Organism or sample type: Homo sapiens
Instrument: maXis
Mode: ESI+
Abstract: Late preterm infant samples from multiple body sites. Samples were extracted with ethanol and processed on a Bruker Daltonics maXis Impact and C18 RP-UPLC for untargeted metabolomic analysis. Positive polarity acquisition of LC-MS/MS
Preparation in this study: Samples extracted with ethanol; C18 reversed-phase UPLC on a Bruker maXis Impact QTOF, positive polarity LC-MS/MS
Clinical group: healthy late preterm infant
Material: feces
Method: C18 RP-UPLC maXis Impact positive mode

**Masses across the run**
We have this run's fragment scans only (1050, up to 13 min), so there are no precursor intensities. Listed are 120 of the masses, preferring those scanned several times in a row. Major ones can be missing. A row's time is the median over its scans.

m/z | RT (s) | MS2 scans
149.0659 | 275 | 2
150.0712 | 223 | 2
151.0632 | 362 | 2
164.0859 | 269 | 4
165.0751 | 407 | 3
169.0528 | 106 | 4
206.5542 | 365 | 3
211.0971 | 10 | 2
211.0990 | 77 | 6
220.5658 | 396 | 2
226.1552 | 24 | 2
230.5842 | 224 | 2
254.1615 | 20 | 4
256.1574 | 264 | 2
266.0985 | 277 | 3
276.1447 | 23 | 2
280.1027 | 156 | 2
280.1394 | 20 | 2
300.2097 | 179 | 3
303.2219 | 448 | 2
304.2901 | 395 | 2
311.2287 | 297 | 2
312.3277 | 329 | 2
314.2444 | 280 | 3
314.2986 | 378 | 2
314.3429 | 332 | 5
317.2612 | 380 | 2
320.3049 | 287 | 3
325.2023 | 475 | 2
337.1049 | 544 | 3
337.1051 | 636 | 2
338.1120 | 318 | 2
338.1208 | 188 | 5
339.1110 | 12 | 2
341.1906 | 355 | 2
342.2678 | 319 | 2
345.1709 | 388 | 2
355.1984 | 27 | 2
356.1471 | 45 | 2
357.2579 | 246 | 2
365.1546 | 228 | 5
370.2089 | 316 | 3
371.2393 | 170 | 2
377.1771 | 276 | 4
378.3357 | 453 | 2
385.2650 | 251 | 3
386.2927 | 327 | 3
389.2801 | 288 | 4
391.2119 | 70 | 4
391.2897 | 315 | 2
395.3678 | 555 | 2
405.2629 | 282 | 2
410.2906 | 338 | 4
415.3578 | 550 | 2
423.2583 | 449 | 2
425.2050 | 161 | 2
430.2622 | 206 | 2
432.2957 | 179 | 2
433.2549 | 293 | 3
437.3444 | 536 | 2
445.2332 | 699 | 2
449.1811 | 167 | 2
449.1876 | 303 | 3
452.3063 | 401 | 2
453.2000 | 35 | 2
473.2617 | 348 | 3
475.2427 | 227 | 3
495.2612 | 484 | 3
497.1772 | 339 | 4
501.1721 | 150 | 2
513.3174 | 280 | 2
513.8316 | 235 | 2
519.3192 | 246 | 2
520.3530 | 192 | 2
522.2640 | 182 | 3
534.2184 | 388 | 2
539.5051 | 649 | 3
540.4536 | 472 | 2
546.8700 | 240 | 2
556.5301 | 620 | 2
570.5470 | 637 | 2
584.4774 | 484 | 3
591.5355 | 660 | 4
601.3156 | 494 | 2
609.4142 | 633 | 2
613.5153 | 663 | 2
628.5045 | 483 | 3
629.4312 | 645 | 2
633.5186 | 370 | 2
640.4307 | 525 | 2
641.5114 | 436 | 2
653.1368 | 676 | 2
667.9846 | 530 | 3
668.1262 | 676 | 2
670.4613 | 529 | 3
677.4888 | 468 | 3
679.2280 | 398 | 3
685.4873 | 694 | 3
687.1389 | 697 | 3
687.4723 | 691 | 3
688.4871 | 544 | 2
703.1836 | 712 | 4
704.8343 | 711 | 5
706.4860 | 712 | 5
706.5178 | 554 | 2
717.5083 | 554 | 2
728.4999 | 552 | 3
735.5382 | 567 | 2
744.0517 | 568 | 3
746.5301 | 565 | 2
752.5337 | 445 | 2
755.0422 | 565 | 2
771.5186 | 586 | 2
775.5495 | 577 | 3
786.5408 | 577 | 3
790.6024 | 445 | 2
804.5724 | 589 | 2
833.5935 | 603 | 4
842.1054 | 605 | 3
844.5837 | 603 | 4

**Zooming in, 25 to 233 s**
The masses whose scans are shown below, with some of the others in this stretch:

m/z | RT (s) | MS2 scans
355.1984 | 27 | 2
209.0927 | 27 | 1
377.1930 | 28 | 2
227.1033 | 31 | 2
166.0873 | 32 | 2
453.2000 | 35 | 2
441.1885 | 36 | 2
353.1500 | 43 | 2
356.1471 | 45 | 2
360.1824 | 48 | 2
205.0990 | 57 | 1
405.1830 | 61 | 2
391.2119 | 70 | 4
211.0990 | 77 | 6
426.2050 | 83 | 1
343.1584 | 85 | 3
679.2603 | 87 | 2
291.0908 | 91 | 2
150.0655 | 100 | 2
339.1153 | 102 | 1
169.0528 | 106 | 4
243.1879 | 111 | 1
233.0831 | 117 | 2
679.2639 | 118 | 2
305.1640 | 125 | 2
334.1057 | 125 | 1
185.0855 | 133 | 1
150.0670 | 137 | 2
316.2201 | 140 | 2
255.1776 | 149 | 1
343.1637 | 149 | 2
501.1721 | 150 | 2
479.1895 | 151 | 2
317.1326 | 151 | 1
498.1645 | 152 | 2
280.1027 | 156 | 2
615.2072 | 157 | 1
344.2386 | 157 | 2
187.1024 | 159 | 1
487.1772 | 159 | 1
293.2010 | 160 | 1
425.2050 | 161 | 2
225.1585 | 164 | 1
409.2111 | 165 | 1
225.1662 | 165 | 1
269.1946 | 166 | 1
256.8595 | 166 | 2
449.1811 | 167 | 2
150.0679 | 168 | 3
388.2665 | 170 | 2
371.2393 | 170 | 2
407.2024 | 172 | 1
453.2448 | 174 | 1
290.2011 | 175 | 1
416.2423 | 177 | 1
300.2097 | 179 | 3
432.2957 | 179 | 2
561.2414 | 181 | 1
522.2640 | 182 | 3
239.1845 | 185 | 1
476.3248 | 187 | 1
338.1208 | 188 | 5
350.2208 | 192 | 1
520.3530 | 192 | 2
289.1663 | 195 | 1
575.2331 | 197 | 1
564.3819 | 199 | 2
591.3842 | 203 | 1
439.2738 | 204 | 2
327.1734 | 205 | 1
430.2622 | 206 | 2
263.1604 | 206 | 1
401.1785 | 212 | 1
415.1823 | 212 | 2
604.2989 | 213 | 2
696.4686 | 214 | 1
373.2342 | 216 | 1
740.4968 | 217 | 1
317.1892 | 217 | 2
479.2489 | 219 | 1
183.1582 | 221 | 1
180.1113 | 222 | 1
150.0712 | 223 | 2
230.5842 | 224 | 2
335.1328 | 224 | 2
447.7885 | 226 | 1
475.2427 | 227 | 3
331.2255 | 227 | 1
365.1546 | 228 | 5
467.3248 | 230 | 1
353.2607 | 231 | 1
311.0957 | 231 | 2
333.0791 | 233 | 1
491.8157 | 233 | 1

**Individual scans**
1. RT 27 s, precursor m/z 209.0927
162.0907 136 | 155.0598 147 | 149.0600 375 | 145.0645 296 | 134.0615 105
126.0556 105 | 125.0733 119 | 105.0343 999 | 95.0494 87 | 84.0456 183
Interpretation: Tentative composition C10H13N2O3+.
Annotated peaks:
- m/z 155.0598 C10H7N2+ (3 H2O lost)
- m/z 149.0600 C9H9O2+ (CH4N2O lost)
- m/z 134.0615 C8H8NO+ (C2H5NO2 lost)
- m/z 126.0556 C6H8NO2+ (C4H5NO lost)
- m/z 105.0343 C7H5O+
- m/z 95.0494 C6H7O+
- m/z 84.0456 C4H6NO+
Ranked candidates for C10H12N2O3 [M+H]+:
- CN(CCOC(=O)c1ccccc1)N=O (in silico) (0.12)
- not listed (0.88)

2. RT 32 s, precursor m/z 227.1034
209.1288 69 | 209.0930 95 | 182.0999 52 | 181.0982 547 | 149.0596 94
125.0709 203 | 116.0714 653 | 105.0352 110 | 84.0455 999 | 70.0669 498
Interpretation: PyroGlu-Pro, C10H14N2O4, [M+H]+, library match (level 2). SMILES O=C1CCC(C(=O)N2CCCC2C(=O)O)N1 A positional isomer or stereoisomer could give the same spectrum. Class: Carboxylic acids and derivatives.
Annotated peaks:
- m/z 209.0930 C10H13N2O3+ (H2O lost)
- m/z 181.0982 C9H13N2O2+ (CH2O2 lost)
- m/z 125.0709 C6H9N2O+
- m/z 116.0714 C5H10NO2+
- m/z 84.0455 C4H6NO+
- m/z 70.0669 C4H8N+ pyrrolinium (proline/pyrrolidine immonium)

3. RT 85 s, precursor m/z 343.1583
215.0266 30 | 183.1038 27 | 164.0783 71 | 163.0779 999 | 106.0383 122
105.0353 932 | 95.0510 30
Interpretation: The ion is C20H23O5+. This scan alone may not settle the call. Some main peaks are unassigned, so the spectrum may be mixed.

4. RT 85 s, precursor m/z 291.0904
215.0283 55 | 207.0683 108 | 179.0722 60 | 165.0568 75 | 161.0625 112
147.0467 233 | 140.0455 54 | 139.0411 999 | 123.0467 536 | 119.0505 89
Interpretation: Likely formula C15H14O6 ([M+H]+, ion C15H15O6+). This scan alone may not settle the call.
Annotated peaks:
- m/z 179.0722 C10H11O3+
- m/z 165.0568 C9H9O3+
- m/z 139.0411 C7H7O3+
- m/z 119.0505 C8H7O+
Ranked candidates for C15H14O6 [M+H]+:
- epicatechin, Oc1cc(O)c2c(c1)OC(c1ccc(O)c(O)c1)C(O)C2 (0.31)
- 3`,4,4`,5,7-Pentahydroxyflavan, Oc1cc(O)c2c(c1)OC(c1ccc(O)c(O)c1)CC2O (0.05)
- not listed (0.64)

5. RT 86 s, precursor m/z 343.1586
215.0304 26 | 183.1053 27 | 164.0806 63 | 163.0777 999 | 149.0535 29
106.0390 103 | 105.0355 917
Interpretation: The ion is C20H23O5+. This scan alone may not settle the call. Some main peaks are unassigned, so the spectrum may be mixed.

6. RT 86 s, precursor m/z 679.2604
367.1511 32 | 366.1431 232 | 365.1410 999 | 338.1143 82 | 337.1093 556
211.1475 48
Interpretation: Formula candidates: C33H43O15+, score 0.48. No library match.

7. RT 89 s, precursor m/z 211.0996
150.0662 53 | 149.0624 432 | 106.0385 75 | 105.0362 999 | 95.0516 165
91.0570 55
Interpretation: Formula candidates: C8H19O4S+, score 0.27. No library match.

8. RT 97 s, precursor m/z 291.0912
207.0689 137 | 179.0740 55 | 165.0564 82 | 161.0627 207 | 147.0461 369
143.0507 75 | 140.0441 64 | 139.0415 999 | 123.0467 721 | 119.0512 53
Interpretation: Formula candidates: C13H15N4O2S+, score 0.41. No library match.

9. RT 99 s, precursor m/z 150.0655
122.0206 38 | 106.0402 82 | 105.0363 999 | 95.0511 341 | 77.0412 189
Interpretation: Tentative composition C7H8N3O+. This scan alone may not settle the call. Some main peaks are unassigned, so the spectrum may be mixed.

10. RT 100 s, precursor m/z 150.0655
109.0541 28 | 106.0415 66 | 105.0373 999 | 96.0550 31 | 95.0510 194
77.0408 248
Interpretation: Tentative composition C7H8N3O+. This scan alone may not settle the call. Some main peaks are unassigned, so the spectrum may be mixed.

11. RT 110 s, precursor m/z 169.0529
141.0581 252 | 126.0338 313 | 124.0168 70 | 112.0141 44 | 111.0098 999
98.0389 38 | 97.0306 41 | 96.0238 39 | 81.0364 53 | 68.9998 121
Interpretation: Neutral losses: CO to 141.0581. Formula candidates: C6H6FN4O+, score 0.16. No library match.

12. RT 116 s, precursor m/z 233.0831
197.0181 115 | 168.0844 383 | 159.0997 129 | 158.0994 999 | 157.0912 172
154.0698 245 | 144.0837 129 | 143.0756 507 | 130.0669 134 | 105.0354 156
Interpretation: Likely calcium adduct ion: CaC7H17N2O4+.

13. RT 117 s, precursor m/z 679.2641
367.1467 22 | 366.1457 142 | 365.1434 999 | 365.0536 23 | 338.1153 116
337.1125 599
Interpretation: Formula candidates: C33H43O15+, score 0.36. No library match.

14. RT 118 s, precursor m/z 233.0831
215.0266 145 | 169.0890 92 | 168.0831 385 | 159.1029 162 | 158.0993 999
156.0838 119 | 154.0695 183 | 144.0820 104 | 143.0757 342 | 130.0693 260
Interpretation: Likely calcium adduct ion: CaC7H17N2O4+.

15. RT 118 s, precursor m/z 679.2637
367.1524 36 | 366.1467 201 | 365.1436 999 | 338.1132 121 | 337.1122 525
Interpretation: Formula candidates: C33H43O15+, score 0.25. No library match.

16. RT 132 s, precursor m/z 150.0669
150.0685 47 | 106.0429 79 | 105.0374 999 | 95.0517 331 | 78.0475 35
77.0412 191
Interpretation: Likely formula C7H7N3O ([M+H]+, ion C7H8N3O+). Some main peaks are unassigned, so the spectrum may be mixed.

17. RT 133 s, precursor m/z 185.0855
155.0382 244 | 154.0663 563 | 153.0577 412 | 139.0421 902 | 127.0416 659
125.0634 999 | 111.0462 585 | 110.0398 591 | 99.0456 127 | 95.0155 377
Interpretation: Neutral losses: C2H4O2 to 125.0634. No confident formula. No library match.

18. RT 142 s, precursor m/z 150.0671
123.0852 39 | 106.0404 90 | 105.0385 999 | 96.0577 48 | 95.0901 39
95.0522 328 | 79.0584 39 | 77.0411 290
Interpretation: Tentative composition C7H8N3O+. This scan alone may not settle the call. Some main peaks are unassigned, so the spectrum may be mixed.

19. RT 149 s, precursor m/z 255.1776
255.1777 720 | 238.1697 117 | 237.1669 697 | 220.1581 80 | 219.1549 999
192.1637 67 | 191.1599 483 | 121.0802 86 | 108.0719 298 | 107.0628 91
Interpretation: Neutral losses: H2O to 237.1669, 2 H2O to 219.1549, CH2O2 + H2O to 191.1599. No confident formula. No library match.

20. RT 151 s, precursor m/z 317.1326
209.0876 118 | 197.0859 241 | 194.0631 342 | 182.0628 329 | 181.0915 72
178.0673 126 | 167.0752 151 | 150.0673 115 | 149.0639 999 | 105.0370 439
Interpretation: Formula candidates: C17H21N2O2S+, score 0.45. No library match.

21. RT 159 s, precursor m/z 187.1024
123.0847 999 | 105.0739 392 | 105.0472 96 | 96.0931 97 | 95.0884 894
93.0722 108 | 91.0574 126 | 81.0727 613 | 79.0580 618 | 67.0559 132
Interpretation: By mass alone: 67.0559 C5H7+. No confident formula. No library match.

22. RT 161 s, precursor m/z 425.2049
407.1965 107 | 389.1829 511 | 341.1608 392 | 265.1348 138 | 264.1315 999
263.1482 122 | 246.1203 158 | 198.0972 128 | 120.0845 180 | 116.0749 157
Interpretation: Neutral losses: H2O to 407.1965, 2 H2O to 389.1829. No confident formula. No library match.

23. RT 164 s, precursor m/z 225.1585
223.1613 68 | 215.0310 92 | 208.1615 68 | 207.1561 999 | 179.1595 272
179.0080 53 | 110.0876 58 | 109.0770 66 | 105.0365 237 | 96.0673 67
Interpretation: Tentative composition C12H21N2O2+. This scan alone may not settle the call. Some main peaks are unassigned, so the spectrum may be mixed.

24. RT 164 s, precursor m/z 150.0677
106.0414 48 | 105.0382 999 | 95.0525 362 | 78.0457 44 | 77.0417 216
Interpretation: Tentative composition C7H8N3O+. This scan alone may not settle the call. Some main peaks are unassigned, so the spectrum may be mixed.

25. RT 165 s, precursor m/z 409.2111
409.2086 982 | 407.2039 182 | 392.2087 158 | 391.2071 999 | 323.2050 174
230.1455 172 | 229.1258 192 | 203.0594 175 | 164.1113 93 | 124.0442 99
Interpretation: Tentative composition C22H30N2NaO4+. Another ion of the same compound would help confirm this. Some main peaks are unassigned, so the spectrum may be mixed.

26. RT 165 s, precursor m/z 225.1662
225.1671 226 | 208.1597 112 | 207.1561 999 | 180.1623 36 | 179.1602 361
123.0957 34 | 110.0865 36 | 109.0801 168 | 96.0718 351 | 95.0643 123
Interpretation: Neutral losses: H2O to 207.1561, CH2O2 to 179.1602. No confident formula. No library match.

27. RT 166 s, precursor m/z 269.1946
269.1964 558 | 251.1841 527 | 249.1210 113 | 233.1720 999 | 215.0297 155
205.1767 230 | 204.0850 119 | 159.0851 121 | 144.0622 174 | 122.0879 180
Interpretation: Tentative composition C13H25N4O2+. This scan alone may not settle the call.

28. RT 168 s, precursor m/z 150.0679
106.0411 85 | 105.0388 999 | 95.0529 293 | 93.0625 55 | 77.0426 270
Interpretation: Tentative composition C7H8N3O+. This scan alone may not settle the call. Some main peaks are unassigned, so the spectrum may be mixed.

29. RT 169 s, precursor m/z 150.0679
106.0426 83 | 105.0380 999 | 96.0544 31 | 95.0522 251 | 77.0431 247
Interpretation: Tentative composition C7H8N3O+. This scan alone may not settle the call. Some main peaks are unassigned, so the spectrum may be mixed.

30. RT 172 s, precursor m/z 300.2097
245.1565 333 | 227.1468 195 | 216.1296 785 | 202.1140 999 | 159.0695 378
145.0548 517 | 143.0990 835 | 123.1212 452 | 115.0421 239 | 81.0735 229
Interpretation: Formula candidates: C16H31NO2P+, score 0.32. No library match.

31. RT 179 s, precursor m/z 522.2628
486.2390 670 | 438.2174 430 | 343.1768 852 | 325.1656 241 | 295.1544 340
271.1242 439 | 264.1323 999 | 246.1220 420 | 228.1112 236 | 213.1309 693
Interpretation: Neutral losses: 2 H2O to 486.2390. No confident formula. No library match.

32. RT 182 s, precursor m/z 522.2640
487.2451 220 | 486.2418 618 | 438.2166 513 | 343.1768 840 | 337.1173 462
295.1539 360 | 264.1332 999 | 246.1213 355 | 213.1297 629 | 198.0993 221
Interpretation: Neutral losses: 2 H2O to 486.2418. No confident formula. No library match.

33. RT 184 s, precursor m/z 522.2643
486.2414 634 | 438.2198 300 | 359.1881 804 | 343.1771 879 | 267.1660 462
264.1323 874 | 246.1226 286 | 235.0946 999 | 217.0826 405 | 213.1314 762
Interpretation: Neutral losses: 2 H2O to 486.2414. No confident formula. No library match.

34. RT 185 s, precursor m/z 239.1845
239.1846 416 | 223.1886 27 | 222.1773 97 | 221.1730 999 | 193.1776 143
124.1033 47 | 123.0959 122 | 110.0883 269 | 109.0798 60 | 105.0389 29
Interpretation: Neutral losses: H2O to 221.1730, CH2O2 to 193.1776. No confident formula. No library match.

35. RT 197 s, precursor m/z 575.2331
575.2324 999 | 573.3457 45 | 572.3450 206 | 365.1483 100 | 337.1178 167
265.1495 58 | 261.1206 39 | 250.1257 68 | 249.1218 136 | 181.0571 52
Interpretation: Tentative composition C31H36NaO9+. This scan alone may not settle the call.

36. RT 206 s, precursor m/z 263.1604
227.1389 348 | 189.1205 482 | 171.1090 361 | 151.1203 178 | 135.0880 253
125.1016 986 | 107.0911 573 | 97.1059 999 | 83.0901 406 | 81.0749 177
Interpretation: Neutral losses: 2 H2O to 227.1389. No confident formula. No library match.

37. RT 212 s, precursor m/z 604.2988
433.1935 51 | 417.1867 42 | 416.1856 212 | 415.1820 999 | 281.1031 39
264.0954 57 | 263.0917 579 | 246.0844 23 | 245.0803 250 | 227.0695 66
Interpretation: Formula candidates: C28H46NO13+, score 0.20. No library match.

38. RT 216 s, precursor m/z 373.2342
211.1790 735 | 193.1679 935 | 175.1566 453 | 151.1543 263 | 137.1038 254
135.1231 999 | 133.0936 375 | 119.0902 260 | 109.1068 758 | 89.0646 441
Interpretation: Neutral losses: C6H10O5 to 211.1790, C6H12O6 to 193.1679. No confident formula. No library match.

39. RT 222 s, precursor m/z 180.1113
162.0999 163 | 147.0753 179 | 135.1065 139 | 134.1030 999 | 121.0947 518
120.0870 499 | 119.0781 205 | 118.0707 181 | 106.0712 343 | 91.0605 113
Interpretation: Neutral losses: H2O to 162.0999. No confident formula. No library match.

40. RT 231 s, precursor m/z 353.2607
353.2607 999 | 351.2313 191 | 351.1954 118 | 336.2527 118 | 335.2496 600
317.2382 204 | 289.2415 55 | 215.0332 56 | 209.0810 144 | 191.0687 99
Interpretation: Neutral losses: H2O to 335.2496, 2 H2O to 317.2382. No confident formula. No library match.

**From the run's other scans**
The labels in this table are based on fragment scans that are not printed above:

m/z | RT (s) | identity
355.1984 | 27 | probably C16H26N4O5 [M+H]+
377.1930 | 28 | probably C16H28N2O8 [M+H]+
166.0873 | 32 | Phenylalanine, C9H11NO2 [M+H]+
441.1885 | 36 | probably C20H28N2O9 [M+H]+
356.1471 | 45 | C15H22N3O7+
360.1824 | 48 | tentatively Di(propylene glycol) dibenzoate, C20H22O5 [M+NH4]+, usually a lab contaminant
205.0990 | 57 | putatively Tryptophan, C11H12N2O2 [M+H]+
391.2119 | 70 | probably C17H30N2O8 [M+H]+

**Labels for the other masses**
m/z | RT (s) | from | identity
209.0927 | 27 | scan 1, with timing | probably [M+H-H2O]+ of the molecule that gives 227.1033 (putatively PyroGlu-Pro)
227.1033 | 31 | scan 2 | putatively PyroGlu-Pro, C10H14N2O4 [M+H]+
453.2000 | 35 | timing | probably [2M+H]+ of the molecule that gives 227.1033 (putatively PyroGlu-Pro)
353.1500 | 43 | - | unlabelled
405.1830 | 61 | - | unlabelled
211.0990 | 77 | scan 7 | unlabelled
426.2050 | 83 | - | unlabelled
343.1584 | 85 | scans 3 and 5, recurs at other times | probably C20H23O5+ (the spectrum may be mixed) (perhaps background, or a peak's tail)
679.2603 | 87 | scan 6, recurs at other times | unlabelled (perhaps background, or a peak's tail)
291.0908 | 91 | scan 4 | probably C15H14O6 [M+H]+
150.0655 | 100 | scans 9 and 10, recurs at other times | tentatively C7H8N3O+ (the spectrum may be mixed) (perhaps background, or a peak's tail)
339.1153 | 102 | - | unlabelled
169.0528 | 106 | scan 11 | unlabelled
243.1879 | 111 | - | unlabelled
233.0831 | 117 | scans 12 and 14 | probably a calcium adduct ion
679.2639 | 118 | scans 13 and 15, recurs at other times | unlabelled (perhaps background, or a peak's tail)
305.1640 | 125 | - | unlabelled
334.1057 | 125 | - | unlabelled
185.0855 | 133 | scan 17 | unlabelled
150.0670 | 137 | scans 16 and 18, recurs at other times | probably C7H7N3O [M+H]+ (the spectrum may be mixed) (perhaps background, or a peak's tail)
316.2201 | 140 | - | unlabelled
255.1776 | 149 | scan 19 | unlabelled
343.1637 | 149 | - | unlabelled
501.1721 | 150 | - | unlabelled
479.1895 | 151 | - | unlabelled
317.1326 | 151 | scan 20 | unlabelled
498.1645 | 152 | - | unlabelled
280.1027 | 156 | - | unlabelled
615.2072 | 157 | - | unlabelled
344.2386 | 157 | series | likely an ethoxylated polymer, in a series with steps of C2H4O
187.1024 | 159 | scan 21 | unlabelled
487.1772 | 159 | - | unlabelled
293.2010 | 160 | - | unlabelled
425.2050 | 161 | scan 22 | unlabelled
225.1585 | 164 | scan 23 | tentatively C12H21N2O2+ (the spectrum may be mixed)
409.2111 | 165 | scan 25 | tentatively C22H30N2NaO4+ (the spectrum may be mixed)
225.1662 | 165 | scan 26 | unlabelled
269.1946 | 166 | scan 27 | tentatively C13H25N4O2+
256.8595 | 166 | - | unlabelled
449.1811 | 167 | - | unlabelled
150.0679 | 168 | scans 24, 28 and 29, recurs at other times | tentatively C7H8N3O+ (the spectrum may be mixed) (perhaps background, or a peak's tail)
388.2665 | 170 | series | likely an ethoxylated polymer, in a series with steps of C2H4O
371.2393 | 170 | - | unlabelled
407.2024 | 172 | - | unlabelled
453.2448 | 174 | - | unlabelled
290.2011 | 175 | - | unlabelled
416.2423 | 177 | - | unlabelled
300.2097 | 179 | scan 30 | unlabelled
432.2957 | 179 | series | likely an ethoxylated polymer, in a series with steps of C2H4O
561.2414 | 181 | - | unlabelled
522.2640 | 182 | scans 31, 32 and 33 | unlabelled
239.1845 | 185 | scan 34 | unlabelled
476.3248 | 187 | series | likely an ethoxylated polymer, in a series with steps of C2H4O
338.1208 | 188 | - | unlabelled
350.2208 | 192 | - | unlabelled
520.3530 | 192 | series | likely an ethoxylated polymer, in a series with steps of C2H4O
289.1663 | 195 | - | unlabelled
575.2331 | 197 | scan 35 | tentatively C31H36NaO9+
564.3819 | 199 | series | likely an ethoxylated polymer, in a series with steps of C2H4O
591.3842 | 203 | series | likely an ethoxylated polymer, in a series with steps of C2H4O
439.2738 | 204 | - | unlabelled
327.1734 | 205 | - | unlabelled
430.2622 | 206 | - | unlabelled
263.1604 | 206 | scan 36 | unlabelled
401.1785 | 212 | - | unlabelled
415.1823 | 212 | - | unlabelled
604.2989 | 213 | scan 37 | unlabelled
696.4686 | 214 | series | likely an ethoxylated polymer, in a series with steps of C2H4O
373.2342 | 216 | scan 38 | unlabelled
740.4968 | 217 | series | likely an ethoxylated polymer, in a series with steps of C2H4O
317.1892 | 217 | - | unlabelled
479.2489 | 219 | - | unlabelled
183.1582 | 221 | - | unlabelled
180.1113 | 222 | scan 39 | unlabelled
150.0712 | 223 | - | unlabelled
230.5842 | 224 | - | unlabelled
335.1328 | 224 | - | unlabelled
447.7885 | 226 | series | likely an ethoxylated polymer, in a series with steps of C2H4O
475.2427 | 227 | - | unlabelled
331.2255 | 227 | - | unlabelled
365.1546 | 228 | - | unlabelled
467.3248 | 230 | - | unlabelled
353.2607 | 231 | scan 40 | unlabelled
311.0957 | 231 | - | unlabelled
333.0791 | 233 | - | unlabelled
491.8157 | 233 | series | likely an ethoxylated polymer, in a series with steps of C2H4O

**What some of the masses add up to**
- At 31 s, 3 masses probably come from one molecule, putatively PyroGlu-Pro (C10H14N2O4): 227.1033 [M+H]+, 209.0927 [M+H-H2O]+ and 453.2000 [2M+H]+.